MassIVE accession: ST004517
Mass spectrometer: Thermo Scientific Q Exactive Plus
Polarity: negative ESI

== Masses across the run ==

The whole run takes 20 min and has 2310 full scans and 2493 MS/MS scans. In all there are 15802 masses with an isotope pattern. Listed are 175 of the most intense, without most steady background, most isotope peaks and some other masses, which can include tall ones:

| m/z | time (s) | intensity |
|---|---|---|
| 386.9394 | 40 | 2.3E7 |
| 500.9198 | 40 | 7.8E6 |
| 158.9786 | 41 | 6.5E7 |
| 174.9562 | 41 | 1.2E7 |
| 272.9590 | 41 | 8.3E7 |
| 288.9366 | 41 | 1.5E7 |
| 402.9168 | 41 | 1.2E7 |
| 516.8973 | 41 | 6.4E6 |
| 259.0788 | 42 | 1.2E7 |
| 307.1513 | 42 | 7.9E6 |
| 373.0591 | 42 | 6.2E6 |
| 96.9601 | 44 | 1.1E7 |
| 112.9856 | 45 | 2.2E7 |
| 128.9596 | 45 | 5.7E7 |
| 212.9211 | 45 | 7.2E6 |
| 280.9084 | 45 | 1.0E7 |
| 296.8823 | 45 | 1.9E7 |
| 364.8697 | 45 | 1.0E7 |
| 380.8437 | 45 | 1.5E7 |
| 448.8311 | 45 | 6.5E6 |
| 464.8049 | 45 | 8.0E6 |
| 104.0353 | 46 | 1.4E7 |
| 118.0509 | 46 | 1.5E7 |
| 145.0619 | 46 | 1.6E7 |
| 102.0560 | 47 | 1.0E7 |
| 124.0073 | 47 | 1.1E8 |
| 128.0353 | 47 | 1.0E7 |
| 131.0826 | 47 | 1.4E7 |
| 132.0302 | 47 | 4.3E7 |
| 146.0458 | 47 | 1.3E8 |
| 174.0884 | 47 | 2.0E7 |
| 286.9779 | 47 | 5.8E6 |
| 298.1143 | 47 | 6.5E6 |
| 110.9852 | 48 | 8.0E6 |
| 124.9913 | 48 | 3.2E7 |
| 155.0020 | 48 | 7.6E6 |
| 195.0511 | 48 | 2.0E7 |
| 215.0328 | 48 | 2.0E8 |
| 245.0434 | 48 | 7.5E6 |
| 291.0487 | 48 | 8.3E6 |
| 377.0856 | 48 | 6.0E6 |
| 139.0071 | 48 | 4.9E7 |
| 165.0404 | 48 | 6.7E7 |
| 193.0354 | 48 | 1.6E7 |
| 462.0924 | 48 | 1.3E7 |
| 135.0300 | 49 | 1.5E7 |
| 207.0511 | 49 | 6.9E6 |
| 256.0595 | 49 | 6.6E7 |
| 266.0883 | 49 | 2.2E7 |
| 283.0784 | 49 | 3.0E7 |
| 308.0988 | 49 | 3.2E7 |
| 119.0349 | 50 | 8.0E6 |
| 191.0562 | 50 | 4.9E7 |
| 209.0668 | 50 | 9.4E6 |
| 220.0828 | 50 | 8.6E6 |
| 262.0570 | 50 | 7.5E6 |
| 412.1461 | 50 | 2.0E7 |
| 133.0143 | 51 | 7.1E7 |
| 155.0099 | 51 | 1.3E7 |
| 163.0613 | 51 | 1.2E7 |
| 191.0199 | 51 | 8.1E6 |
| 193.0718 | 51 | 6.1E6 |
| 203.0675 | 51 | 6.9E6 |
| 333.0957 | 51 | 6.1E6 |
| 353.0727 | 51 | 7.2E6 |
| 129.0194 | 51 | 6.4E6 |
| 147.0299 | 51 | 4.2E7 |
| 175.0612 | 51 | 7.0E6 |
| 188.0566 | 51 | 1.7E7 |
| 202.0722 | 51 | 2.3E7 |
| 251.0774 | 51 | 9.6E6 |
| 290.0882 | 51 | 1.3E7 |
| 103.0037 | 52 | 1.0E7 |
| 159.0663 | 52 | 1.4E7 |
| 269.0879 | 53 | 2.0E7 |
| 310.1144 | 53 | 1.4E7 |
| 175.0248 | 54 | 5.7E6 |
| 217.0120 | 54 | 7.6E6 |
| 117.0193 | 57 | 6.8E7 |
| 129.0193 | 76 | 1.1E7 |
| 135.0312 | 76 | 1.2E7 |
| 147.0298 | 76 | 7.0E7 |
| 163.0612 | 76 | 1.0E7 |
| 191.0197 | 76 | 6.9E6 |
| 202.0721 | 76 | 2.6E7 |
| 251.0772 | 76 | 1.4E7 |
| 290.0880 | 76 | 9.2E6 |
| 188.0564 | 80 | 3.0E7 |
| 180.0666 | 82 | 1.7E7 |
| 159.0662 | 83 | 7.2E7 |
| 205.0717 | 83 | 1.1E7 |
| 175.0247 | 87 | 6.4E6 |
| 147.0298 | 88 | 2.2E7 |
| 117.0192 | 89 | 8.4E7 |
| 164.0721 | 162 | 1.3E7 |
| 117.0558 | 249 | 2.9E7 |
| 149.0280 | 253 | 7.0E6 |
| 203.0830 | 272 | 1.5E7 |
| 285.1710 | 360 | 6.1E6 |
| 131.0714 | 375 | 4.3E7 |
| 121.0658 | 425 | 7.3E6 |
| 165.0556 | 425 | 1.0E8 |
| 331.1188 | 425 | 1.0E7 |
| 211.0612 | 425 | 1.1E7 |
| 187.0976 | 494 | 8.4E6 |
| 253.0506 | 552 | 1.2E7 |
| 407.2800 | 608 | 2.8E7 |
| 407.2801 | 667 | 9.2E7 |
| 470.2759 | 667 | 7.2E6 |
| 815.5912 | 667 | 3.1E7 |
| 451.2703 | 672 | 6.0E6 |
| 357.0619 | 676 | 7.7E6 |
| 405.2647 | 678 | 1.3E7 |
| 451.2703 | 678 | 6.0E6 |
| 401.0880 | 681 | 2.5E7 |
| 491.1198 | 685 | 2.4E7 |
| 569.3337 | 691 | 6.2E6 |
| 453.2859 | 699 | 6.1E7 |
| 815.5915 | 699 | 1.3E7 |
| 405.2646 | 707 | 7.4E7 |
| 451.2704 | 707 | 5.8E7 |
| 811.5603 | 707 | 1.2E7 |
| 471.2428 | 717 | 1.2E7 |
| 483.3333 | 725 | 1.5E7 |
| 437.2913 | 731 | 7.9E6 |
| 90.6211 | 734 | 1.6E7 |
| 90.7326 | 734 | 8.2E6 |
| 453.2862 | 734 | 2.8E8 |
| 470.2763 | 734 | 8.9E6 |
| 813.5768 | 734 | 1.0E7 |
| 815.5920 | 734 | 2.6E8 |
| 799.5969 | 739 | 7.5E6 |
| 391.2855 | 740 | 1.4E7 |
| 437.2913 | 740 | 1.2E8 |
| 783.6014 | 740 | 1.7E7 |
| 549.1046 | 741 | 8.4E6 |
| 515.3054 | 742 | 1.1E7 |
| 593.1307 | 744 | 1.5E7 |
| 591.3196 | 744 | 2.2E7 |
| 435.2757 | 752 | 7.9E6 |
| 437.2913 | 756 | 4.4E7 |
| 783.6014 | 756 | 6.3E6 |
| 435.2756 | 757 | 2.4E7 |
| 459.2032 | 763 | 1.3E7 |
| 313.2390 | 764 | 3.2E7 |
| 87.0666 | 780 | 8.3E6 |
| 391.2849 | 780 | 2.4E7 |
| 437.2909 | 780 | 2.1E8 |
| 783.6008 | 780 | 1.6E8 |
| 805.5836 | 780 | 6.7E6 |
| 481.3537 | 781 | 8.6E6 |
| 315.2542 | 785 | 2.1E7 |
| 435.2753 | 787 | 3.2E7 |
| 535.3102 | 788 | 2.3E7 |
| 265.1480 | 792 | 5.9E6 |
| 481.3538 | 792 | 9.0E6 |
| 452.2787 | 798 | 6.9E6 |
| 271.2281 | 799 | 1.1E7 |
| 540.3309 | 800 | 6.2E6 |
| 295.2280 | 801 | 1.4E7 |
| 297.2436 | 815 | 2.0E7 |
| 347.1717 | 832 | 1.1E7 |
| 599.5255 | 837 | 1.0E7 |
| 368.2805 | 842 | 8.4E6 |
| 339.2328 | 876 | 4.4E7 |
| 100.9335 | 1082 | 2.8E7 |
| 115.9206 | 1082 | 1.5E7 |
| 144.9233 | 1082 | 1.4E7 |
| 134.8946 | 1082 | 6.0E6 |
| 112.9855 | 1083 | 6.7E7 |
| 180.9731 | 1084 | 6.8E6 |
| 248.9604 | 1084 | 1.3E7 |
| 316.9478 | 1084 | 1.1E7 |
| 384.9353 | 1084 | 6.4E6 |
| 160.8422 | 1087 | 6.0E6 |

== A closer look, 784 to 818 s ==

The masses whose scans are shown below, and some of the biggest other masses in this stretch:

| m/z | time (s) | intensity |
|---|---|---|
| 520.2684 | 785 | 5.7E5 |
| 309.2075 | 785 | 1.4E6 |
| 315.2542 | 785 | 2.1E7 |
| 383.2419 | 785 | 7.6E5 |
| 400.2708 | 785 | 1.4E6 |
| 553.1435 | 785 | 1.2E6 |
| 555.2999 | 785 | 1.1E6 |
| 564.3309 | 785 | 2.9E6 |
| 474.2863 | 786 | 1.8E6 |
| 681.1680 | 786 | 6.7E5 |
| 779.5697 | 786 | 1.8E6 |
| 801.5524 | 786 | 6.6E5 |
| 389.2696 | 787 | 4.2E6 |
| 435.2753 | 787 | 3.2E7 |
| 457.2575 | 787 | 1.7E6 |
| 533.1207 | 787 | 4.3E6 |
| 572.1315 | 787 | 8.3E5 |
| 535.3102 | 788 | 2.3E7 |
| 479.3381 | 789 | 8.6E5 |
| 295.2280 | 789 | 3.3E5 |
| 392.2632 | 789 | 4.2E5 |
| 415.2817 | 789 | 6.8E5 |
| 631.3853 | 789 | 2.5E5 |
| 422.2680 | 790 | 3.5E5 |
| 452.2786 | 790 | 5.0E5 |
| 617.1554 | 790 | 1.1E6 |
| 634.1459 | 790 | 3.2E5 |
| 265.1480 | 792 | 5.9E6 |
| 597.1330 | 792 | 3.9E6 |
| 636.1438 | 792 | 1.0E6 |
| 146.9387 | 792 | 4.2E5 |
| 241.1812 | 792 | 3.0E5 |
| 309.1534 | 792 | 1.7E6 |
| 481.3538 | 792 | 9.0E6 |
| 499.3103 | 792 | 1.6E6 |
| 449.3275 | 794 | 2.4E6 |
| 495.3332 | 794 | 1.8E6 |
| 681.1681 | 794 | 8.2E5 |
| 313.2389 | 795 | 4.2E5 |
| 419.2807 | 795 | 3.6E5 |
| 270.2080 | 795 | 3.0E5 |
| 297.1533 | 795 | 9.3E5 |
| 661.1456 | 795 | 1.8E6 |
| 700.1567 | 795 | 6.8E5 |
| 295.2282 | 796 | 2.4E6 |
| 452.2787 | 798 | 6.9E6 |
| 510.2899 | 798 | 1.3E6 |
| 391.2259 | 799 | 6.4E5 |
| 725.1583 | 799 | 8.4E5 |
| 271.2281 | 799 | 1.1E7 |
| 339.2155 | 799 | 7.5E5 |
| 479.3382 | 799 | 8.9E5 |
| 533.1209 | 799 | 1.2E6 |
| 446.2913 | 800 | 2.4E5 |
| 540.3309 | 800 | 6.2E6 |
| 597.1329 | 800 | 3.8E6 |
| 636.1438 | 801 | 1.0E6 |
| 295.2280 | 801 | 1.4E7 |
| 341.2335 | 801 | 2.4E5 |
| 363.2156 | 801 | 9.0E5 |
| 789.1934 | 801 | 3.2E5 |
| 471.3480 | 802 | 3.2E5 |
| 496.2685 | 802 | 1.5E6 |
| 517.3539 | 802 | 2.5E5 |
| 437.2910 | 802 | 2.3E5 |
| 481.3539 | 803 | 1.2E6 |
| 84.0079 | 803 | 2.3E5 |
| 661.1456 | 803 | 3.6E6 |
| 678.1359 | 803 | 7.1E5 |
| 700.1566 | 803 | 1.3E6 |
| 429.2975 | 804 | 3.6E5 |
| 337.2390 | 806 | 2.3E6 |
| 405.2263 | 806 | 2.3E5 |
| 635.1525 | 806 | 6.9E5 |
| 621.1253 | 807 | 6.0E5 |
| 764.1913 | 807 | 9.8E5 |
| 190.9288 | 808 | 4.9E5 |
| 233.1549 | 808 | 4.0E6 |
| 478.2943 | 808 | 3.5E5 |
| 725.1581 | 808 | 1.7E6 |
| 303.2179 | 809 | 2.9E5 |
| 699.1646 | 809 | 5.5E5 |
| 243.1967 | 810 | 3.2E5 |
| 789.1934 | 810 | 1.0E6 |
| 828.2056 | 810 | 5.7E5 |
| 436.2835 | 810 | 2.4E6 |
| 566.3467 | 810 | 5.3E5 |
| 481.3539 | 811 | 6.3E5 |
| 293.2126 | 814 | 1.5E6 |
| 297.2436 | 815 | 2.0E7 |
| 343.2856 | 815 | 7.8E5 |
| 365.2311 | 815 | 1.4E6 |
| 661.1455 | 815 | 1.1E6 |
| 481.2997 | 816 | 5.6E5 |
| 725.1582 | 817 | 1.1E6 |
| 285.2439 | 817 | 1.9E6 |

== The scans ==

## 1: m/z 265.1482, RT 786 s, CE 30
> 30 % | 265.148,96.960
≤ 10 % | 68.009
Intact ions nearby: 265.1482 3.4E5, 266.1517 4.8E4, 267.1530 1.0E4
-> C12H25O4S-; most likely C12H26O4S as [M-H]-. No structure assigned. Class: Organic sulfuric acids and derivatives.
Peaks:
  265.148 = C12H25O4S- precursor
  96.960 = HO4S-

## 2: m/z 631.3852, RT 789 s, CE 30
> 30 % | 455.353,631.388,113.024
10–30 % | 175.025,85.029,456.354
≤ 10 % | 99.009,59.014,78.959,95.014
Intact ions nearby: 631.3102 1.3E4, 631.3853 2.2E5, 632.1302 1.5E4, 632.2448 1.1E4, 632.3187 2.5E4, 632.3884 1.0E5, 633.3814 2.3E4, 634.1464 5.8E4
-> The ion is C36H55O9-.
Peaks:
  631.388 = C36H55O9- precursor
  455.353 = C30H47O3-
  175.025 = C6H7O6-
  113.024 = C5H5O3-
  99.009 = C4H3O3-
  95.014 = C5H3O2-
  85.029 = C4H5O2-
  59.014 = C2H3O2-

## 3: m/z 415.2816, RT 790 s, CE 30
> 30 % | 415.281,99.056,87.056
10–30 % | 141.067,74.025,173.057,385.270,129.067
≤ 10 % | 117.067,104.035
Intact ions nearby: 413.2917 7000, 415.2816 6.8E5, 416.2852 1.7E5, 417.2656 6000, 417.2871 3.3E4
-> C21H39N2O6-; most likely C21H40N2O6 as [M-H]-. No structure assigned. Class: Carboxylic acids and derivatives.
Possible structures for C21H40N2O6 [M-H]- (probability):
  CCCCCCCCCCCCCC(O)CC(=O)NCC(=O)NC(CO)C(=O)O (in silico), p=0.15
  CC(C)CCCCCCCCCCC(O)CC(=O)NCC(=O)NC(CO)C(=O)O (in silico), p=0.03
  none of these, p=0.82
Peaks:
  415.281 = C21H39N2O6- precursor
  385.270 = C20H37N2O5- (CH2O lost)
  173.057 = C6H9N2O4-
  141.067 = C6H9N2O2-
  129.067 = C5H9N2O2-
  117.067 = C4H9N2O2-
  104.035 = C3H6NO3-
  99.056 = C4H7N2O-
  87.056 = C3H7N2O-
  74.025 = C2H4NO2-

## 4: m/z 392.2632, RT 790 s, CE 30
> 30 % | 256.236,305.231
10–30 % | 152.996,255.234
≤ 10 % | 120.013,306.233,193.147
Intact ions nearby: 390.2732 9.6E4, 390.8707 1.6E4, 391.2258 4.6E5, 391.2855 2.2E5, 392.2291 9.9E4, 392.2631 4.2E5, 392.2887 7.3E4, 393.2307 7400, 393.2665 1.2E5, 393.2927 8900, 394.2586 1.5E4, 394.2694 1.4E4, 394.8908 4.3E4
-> C23H38NO2S-; most likely C23H39NO2S as [M-H]-. No structure assigned.

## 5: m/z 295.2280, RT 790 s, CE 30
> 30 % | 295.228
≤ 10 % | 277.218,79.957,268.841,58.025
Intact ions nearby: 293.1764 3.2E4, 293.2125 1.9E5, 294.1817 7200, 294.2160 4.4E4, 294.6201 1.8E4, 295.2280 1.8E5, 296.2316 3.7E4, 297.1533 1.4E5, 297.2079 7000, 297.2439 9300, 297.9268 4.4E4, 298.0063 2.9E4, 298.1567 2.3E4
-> C18H31O3-; most likely C18H32O3 as [M-H]-. No structure assigned.

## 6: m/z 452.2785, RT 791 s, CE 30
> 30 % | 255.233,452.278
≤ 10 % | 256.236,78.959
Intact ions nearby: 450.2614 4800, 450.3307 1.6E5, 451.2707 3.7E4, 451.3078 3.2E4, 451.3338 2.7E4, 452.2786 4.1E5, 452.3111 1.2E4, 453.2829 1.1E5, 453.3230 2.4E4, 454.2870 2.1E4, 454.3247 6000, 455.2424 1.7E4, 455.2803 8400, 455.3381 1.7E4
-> [M-H]- of LPE 16:0, C21H44NO7P (rule-based lipid annotation). Branching and the place of the chain on the backbone are not determined.
Peaks:
  452.278 = C21H43NO7P- precursor
  255.233 = C16H31O2-
  78.959 = O3P-

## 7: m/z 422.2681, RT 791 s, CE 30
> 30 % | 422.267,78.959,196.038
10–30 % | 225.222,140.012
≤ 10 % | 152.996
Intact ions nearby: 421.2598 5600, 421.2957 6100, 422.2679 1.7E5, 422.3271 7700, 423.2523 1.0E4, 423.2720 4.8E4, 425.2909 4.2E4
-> The ion is C20H41NO6P-. Class: Glycerophospholipids.
Peaks:
  422.267 = C20H41NO6P- precursor
  225.222 = C15H29O-
  196.038 = C5H11NO5P-
  152.996 = C3H6O5P-
  140.012 = C2H7NO4P-
  78.959 = O3P-

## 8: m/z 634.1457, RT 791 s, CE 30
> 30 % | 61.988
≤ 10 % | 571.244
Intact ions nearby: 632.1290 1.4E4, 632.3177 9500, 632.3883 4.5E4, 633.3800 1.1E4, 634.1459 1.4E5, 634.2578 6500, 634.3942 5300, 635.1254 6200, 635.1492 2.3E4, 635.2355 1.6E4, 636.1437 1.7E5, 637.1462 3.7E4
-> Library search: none. Ranked ion formulas (unconfirmed): C25H34NO14P2-, score 0.10.

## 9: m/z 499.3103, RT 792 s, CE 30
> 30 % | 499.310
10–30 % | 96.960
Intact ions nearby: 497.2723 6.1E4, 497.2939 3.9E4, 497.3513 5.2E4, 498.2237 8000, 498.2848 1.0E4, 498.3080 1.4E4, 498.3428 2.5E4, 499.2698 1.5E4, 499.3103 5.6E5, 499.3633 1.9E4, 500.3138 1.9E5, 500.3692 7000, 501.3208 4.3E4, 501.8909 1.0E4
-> C27H47O6S-; most likely C27H48O6S as [M-H]-. No structure assigned. Class: Steroids and steroid derivatives.
Possible structures for C27H48O6S [M-H]- (probability):
  CC(C)CCCC(C)C1CCC2C3CC(O)C4(O)CC(OS(=O)(=O)O)CCC4(C)C3CCC12C, p=0.18
  CC(C)C(CCC(C)C1CCC2C3C(O)CC4CC(O)CCC4(C)C3CCC12C)OS(=O)(=O)O, p=0.11
  CC(CCC(O)(OS(=O)(=O)O)C(C)C)C1CCC2C3C(O)CC4CCCCC4(C)C3CCC12C, p=0.06
  none of these, p=0.65
Peaks:
  499.310 = C27H47O6S- precursor
  96.960 = HO4S-

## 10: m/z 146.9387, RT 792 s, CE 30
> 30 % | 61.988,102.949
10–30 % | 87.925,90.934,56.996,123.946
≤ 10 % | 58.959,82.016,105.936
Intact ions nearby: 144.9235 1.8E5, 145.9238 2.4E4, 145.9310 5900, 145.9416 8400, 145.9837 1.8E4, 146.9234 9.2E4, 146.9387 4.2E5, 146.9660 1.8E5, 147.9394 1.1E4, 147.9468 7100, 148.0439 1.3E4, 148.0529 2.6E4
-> Reads as inorganic or metal-containing ion.

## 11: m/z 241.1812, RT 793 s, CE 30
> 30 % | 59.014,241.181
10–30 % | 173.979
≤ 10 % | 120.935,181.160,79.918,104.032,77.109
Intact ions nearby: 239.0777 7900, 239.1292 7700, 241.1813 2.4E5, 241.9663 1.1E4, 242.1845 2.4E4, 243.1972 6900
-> C14H25O3-; most likely C14H26O3 as [M-H]-. No structure assigned. A better scan would help confirm this.
Peaks:
  241.181 = C14H25O3- precursor
  181.160 = C12H21O- (C2H4O2 lost)
  59.014 = C2H3O2-

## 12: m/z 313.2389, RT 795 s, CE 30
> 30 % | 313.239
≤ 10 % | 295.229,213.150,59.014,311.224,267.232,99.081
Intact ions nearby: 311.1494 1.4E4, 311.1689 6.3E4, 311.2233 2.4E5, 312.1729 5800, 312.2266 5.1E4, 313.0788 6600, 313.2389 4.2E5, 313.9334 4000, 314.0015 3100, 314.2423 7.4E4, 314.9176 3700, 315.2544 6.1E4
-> The ion is C18H33O4-.
Peaks:
  313.239 = C18H33O4- precursor
  295.229 = C18H31O3- (H2O lost)
  213.150 = C12H21O3-
  99.081 = C6H11O-
  59.014 = C2H3O2-

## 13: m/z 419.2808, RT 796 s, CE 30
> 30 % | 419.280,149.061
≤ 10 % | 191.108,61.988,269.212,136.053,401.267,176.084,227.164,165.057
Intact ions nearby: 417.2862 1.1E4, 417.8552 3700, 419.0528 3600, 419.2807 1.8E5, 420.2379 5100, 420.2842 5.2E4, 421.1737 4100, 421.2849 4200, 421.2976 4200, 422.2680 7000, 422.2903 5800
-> The ion is C25H39O5-.
Peaks:
  419.280 = C25H39O5- precursor
  269.212 = C16H29O3-
  191.108 = C12H15O2-
  149.061 = C9H9O2-
  136.053 = C8H8O2-•

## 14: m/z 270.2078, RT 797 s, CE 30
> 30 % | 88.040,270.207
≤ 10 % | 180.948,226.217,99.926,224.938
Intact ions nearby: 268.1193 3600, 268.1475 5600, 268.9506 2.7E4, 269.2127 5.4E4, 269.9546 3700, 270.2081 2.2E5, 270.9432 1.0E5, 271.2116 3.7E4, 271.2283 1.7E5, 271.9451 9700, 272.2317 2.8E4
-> [M-H]- of C15H29NO3; probably N-Dodecanoyl-N-methylglycine, CCCCCCCCCCCC(=O)N(C)CC(=O)O or a near isomer. Class: Carboxylic acids and derivatives.
Possible structures for C15H29NO3 [M-H]- (probability):
  N-Dodecanoyl-N-methylglycine, CCCCCCCCCCCC(=O)N(C)CC(=O)O, p=0.45
  2-(dodecanoylamino)propanoic acid, CCCCCCCCCCCC(=O)NC(C)C(=O)O, p=0.06
  none of these, p=0.49
Peaks:
  270.207 = C15H28NO3- precursor
  226.217 = C14H28NO- (CO2 lost)
  88.040 = C3H6NO2-

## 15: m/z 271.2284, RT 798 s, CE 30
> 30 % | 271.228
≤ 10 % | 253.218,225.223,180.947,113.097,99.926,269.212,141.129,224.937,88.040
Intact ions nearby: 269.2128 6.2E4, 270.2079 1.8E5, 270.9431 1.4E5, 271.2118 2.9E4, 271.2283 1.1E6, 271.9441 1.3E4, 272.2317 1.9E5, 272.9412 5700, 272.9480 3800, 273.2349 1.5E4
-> The ion is C16H31O3-.
Peaks:
  271.228 = C16H31O3- precursor
  253.218 = C16H29O2- (H2O lost)
  225.223 = C15H29O- (CH2O2 lost)
  141.129 = C9H17O-
  113.097 = C7H13O-

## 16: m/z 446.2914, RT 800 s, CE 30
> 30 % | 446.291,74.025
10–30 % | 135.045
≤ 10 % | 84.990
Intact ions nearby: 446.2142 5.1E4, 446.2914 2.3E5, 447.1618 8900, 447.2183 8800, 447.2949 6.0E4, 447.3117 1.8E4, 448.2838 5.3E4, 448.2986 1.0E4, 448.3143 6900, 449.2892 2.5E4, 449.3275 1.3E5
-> C26H40NO5-; most likely C26H41NO5 as [M-H]-. No structure assigned.
Peaks:
  446.291 = C26H40NO5- precursor
  135.045 = C8H7O2-
  74.025 = C2H4NO2-

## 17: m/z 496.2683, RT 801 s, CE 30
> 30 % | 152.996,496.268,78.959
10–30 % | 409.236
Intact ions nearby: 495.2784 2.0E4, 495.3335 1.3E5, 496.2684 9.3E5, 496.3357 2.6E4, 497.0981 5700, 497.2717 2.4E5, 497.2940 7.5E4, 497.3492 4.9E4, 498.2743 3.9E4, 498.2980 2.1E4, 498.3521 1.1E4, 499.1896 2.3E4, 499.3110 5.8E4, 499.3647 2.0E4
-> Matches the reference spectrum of LPS 16:0: C22H44NO9P, ion [M-H]-. Belongs to lysophosphatidylserine.
Peaks:
  496.268 = C22H43NO9P- precursor
  409.236 = C19H38O7P- (C3H5NO2 lost)
  152.996 = C3H6O5P-
  78.959 = O3P-

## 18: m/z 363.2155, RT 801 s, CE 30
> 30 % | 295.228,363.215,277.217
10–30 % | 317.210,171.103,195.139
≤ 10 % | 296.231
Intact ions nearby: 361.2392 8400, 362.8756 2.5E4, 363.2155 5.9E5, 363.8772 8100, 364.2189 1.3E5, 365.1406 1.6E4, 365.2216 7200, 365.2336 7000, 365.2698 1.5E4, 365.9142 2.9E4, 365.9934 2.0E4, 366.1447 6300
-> The ion is C19H32NaO5-. Another ion of the same compound would help confirm this.
Peaks:
  363.215 = C19H32NaO5- precursor
  317.210 = C18H30NaO3- (CH2O2 lost)
  295.228 = C18H31O3- (CHNaO2 lost)
  277.217 = C18H29O2- (CH3NaO3 lost)
  195.139 = C12H19O2-
  171.103 = C9H15O3-

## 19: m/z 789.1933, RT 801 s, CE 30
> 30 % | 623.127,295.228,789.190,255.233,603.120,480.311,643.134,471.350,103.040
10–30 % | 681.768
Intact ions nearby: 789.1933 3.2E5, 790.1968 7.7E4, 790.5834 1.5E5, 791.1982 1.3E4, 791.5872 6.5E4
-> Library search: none. No formula scored well. Losses from the precursor: C6H10O4 to 643.134.

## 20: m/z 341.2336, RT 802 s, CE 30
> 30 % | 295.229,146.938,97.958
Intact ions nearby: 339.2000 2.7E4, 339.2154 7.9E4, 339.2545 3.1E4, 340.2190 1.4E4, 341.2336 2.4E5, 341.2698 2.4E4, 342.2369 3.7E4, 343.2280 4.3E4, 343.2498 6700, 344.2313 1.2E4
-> The ion is C19H33O5-. Class: Fatty Acyls.
Peaks:
  295.229 = C18H31O3- (CH2O2 lost)

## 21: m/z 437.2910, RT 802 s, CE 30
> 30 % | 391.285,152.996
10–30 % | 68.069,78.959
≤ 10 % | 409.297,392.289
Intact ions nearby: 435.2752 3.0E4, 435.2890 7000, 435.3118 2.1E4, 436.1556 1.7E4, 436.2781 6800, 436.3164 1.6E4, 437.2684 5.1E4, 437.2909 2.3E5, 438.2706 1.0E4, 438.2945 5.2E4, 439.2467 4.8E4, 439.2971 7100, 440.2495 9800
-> The ion is C25H41O6-. Class: Steroids and steroid derivatives. A better scan would help confirm this.
Peaks:
  409.297 = C24H41O5- (CO lost)
  391.285 = C24H39O4- (CH2O2 lost)

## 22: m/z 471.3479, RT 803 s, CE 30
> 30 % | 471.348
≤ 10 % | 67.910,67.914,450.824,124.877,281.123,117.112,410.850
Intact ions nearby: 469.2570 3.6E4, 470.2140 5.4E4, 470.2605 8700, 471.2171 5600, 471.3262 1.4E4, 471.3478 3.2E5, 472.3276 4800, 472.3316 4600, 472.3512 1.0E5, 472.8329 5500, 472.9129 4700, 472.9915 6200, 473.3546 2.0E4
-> Tentative composition C30H47O4-.

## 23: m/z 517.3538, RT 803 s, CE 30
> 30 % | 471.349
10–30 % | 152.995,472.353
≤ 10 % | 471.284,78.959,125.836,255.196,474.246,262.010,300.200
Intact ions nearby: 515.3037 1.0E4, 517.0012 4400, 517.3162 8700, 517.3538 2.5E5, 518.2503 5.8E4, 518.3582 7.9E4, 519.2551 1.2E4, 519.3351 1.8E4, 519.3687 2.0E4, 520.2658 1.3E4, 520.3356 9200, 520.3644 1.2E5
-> The ion is C31H49O6-. Class: Prenol lipids.
Peaks:
  471.349 = C30H47O4- (CH2O2 lost)
  255.196 = C15H27O3-

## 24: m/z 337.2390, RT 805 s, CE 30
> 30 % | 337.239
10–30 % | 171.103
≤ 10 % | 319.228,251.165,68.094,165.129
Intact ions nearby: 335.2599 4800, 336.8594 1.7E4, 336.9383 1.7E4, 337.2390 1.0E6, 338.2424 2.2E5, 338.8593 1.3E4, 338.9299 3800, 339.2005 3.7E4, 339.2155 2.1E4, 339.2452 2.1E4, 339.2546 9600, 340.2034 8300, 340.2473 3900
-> The ion is C20H33O4-.
Peaks:
  337.239 = C20H33O4- precursor
  319.228 = C20H31O3- (H2O lost)
  251.165 = C15H23O3- (C5H10O lost)
  171.103 = C9H15O3-
  165.129 = C11H17O-

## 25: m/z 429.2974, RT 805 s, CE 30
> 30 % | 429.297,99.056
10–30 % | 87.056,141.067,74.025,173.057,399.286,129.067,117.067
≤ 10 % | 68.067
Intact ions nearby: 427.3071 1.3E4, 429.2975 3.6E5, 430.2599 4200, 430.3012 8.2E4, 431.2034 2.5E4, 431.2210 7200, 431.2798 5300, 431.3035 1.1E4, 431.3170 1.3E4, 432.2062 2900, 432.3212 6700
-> C22H41N2O6-; most likely C22H42N2O6 as [M-H]-. No structure assigned. Class: Carboxylic acids and derivatives.
Possible structures for C22H42N2O6 [M-H]- (probability):
  N-3-hydroxy-13-methyl-hexadecanoyl glycyl-serine, CC(C)CCCCCCCCCCCC(O)CC(=O)NCC(=O)NC(CO)C(=O)O, p=0.24
  CCCCCCCCCCCCCCC(O)CC(=O)NCC(=O)NC(CO)C(=O)O (in silico), p=0.08
  none of these, p=0.68
Peaks:
  429.297 = C22H41N2O6- precursor
  399.286 = C21H39N2O5- (CH2O lost)
  173.057 = C6H9N2O4-
  141.067 = C6H9N2O2-
  129.067 = C5H9N2O2-
  117.067 = C4H9N2O2-
  99.056 = C4H7N2O-
  87.056 = C3H7N2O-
  74.025 = C2H4NO2-

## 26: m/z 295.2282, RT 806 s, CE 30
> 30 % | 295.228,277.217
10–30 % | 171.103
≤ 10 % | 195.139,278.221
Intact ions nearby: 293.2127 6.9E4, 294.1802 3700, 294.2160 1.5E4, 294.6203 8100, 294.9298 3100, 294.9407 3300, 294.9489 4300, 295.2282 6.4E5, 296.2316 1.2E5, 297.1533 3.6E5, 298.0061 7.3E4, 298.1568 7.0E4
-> Appears at about the same time as scan 20, and together they fit one molecule, C18H32O3, as [M+HCOO]- there and [M-H]- here. Likely the lipid FA 18:2;O (C18H32O3, [M-H]-).
Peaks:
  295.228 = C18H31O3- precursor
  277.217 = C18H29O2- (H2O lost)
  195.139 = C12H19O2-
  171.103 = C9H15O3-

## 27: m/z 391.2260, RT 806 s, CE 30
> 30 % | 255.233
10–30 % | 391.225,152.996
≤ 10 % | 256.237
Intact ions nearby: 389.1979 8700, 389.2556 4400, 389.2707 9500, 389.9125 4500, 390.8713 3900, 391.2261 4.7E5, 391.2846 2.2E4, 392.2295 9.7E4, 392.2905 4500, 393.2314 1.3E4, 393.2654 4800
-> C19H36O6P-; most likely C19H37O6P as [M-H]-. No structure assigned.
Possible structures for C19H37O6P [M-H]- (probability):
  CPA(16:0/0:0), CCCCCCCCCCCCCCCC(=O)OCC1COP(=O)(O)O1, p=0.48
  none of these, p=0.52
Peaks:
  391.225 = C19H36O6P- precursor
  255.233 = C16H31O2-
  152.996 = C3H6O5P-

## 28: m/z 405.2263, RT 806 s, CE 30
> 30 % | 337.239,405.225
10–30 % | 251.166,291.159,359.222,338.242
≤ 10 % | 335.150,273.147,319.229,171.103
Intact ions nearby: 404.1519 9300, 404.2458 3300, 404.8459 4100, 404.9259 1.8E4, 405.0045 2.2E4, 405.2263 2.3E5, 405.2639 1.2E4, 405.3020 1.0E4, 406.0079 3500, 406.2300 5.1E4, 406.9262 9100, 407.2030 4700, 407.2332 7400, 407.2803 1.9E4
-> The ion is C21H34NaO6-. Another ion of the same compound would help confirm this.
Peaks:
  405.225 = C21H34NaO6- precursor
  359.222 = C20H32NaO4- (CH2O2 lost)
  337.239 = C20H33O4- (CHNaO2 lost)
  319.229 = C20H31O3- (CH3NaO3 lost)
  291.159 = C17H23O4-
  273.147 = C15H22NaO3-
  251.166 = C15H23O3-
  171.103 = C9H15O3-

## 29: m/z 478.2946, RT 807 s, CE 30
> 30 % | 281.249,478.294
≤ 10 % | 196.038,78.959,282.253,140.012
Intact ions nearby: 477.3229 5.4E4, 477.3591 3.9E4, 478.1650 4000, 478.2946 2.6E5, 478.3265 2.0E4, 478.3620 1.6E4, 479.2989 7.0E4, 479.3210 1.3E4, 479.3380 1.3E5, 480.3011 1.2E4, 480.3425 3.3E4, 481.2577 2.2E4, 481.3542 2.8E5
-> [M-H]- of LPE 18:1, C23H46NO7P (rule-based lipid annotation).
Peaks:
  478.294 = C23H45NO7P- precursor
  281.249 = C18H33O2-
  196.038 = C5H11NO5P-
  140.012 = C2H7NO4P-
  78.959 = O3P-

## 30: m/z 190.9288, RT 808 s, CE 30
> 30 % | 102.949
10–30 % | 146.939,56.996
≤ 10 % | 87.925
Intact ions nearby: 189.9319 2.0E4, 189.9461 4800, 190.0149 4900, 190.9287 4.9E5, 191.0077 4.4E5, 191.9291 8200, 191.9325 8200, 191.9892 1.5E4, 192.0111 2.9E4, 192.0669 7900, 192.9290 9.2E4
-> Reads as inorganic or metal-containing ion.

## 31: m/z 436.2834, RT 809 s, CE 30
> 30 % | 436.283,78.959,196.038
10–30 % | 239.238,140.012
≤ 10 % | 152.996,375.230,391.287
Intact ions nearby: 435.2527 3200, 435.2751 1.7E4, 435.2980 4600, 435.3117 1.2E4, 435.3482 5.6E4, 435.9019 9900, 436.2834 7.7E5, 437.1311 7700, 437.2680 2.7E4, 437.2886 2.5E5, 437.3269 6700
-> The ion is C21H43NO6P-. Class: Glycerophospholipids.
Peaks:
  436.283 = C21H43NO6P- precursor
  375.230 = C19H36O5P- (C2H7NO lost)
  239.238 = C16H31O-
  196.038 = C5H11NO5P-
  152.996 = C3H6O5P-
  140.012 = C2H7NO4P-
  78.959 = O3P-

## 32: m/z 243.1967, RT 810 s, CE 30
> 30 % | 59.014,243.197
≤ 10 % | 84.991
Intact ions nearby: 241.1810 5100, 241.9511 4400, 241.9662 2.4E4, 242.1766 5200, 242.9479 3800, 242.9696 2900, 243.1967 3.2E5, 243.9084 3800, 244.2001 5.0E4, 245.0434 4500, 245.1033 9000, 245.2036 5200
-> C14H27O3-; most likely C14H28O3 as [M-H]-. No structure assigned.
Possible structures for C14H28O3 [M-H]- (probability):
  hydroxytetradecanoate, CCCCCCCCCCCC(O)CC(=O)O, p=0.21
  none of these, p=0.79
Peaks:
  243.197 = C14H27O3- precursor
  59.014 = C2H3O2-

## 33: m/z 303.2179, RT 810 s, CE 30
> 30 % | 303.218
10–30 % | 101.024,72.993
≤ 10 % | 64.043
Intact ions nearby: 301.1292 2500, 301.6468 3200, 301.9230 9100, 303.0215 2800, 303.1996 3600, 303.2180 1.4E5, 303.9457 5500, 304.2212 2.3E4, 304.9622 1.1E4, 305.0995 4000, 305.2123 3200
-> Tentative composition C16H31O5-.
Peaks:
  303.218 = C16H31O5- precursor
  101.024 = C4H5O3-
  72.993 = C2HO3-

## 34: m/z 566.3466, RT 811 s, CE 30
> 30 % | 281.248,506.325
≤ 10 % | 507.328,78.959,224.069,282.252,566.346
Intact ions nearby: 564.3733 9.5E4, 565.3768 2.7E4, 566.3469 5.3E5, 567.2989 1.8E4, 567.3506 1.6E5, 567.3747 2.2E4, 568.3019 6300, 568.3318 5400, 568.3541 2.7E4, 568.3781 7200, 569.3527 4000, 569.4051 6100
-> Level 3: LPC 18:1 | C26H52NO7P | [M+HCOO]-.
Peaks:
  566.346 = C27H53NO9P- precursor
  506.325 = C25H49NO7P- (C2H4O2 lost)
  281.248 = C18H33O2-
  224.069 = C7H15NO5P-
  78.959 = O3P-

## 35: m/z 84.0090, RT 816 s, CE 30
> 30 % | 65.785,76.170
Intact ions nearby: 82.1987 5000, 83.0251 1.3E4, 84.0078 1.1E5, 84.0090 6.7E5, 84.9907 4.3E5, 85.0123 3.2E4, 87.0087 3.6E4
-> Tentative composition C3H2NO2-. May be an in-source fragment. Much of the strong signal is not assigned to this ion.

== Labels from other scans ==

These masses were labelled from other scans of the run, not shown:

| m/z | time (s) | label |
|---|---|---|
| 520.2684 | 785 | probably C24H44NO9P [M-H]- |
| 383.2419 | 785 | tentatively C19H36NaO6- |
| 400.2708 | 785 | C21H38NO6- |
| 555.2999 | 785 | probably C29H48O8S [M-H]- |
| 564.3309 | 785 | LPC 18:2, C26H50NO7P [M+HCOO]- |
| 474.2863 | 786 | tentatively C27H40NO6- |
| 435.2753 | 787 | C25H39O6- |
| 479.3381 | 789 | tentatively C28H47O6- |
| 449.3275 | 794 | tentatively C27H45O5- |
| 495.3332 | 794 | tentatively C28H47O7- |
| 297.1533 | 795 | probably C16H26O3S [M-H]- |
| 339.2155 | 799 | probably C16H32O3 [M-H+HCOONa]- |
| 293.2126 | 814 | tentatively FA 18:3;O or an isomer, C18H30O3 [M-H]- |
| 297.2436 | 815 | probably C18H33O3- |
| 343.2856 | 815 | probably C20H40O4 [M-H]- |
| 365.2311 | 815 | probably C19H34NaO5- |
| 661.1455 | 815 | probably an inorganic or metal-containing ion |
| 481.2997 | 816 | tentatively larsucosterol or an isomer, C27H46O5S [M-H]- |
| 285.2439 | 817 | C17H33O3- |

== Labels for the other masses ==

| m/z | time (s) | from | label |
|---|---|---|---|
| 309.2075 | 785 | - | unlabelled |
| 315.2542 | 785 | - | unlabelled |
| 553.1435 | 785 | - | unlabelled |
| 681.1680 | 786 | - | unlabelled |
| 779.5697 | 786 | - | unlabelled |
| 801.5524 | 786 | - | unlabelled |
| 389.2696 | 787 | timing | probably [M-H]- of the molecule that gives 435.2753 (C24H38O4) |
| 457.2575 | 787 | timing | probably [M-H+HCOONa]- of the molecule that gives 435.2753 (C24H38O4) |
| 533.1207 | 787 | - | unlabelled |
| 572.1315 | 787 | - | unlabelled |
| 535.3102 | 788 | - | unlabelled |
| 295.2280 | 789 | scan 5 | probably C18H32O3 [M-H]- |
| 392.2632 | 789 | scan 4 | probably C23H39NO2S [M-H]- |
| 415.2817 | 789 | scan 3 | probably C21H40N2O6 [M-H]- |
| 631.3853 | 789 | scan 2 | C36H55O9- |
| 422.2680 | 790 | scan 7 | C20H41NO6P- |
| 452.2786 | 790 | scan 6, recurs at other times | LPE 16:0, C21H44NO7P [M-H]- (perhaps background, or a peak's tail) |
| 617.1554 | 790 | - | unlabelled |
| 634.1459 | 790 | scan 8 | unlabelled |
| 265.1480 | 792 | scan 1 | probably C12H26O4S [M-H]- |
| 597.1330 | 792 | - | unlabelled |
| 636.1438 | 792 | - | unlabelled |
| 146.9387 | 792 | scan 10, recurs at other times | probably an inorganic or metal-containing ion (perhaps background, or a peak's tail) |
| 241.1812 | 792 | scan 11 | probably C14H26O3 [M-H]- |
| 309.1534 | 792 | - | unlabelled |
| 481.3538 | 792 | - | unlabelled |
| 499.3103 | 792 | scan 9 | probably C27H48O6S [M-H]- |
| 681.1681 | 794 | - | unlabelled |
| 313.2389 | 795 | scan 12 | C18H33O4- |
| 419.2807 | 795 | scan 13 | C25H39O5- |
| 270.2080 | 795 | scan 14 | likely N-Dodecanoyl-N-methylglycine or an isomer, C15H29NO3 [M-H]-, usually a lab contaminant |
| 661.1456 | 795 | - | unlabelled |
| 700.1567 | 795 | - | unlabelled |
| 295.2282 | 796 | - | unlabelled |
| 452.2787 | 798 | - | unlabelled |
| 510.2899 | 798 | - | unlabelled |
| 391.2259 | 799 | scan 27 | probably C19H37O6P [M-H]- |
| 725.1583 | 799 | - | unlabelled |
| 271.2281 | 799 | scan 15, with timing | probably [M-H]- of the molecule that gives 339.2155 (C16H32O3) |
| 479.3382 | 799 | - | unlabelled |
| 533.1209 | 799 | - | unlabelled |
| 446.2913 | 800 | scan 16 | probably C26H41NO5 [M-H]- |
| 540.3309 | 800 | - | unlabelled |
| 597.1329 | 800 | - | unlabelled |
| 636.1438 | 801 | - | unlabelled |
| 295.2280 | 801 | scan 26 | likely FA 18:2;O, C18H32O3 [M-H]- |
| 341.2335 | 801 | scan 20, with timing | probably [M+HCOO]- of the molecule that gives 295.2280 (likely FA 18:2;O) |
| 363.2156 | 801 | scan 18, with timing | probably [M-H+HCOONa]- of the molecule that gives 295.2280 (likely FA 18:2;O) |
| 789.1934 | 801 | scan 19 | unlabelled |
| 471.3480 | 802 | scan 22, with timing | C30H47O4-, probably an in-source fragment of the molecule that gives 517.3539 (C31H49O6-) |
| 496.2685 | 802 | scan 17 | putatively LPS 16:0, C22H44NO9P [M-H]- |
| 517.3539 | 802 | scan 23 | C31H49O6- |
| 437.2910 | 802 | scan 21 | probably C25H41O6- |
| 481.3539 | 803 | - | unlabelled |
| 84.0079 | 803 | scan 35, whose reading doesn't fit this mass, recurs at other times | unlabelled (perhaps background, or a peak's tail) |
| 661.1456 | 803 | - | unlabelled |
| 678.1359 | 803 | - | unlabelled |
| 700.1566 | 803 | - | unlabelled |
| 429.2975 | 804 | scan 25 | probably C22H42N2O6 [M-H]- |
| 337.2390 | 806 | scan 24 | C20H33O4- |
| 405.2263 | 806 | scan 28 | probably C21H34NaO6- |
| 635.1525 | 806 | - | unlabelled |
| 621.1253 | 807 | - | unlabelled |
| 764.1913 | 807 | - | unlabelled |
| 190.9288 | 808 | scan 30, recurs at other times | probably an inorganic or metal-containing ion (perhaps background, or a peak's tail) |
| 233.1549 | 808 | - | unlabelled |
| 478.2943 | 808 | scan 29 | LPE 18:1, C23H46NO7P [M-H]- |
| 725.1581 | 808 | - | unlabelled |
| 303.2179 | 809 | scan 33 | tentatively C16H31O5- |
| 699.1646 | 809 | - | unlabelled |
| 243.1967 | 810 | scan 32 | probably C14H28O3 [M-H]- |
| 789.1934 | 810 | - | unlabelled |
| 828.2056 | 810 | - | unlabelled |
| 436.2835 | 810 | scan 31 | C21H43NO6P- |
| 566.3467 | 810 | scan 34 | LPC 18:1, C26H52NO7P [M+HCOO]- |
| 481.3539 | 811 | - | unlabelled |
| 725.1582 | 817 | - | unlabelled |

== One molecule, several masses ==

- At 787 s, 3 masses probably come from one molecule, C24H38O4: 435.2753 [M+HCOO]-, 389.2696 [M-H]- and 457.2575 [M-H+HCOONa]-.
- At 799 s, 2 masses probably come from one molecule, C16H32O3: 339.2155 [M-H+HCOONa]- and 271.2281 [M-H]-.
- At 801 s, 3 masses probably come from one molecule, likely FA 18:2;O (C18H32O3): 295.2280 [M-H]-, 341.2335 [M+HCOO]- and 363.2156 [M-H+HCOONa]-.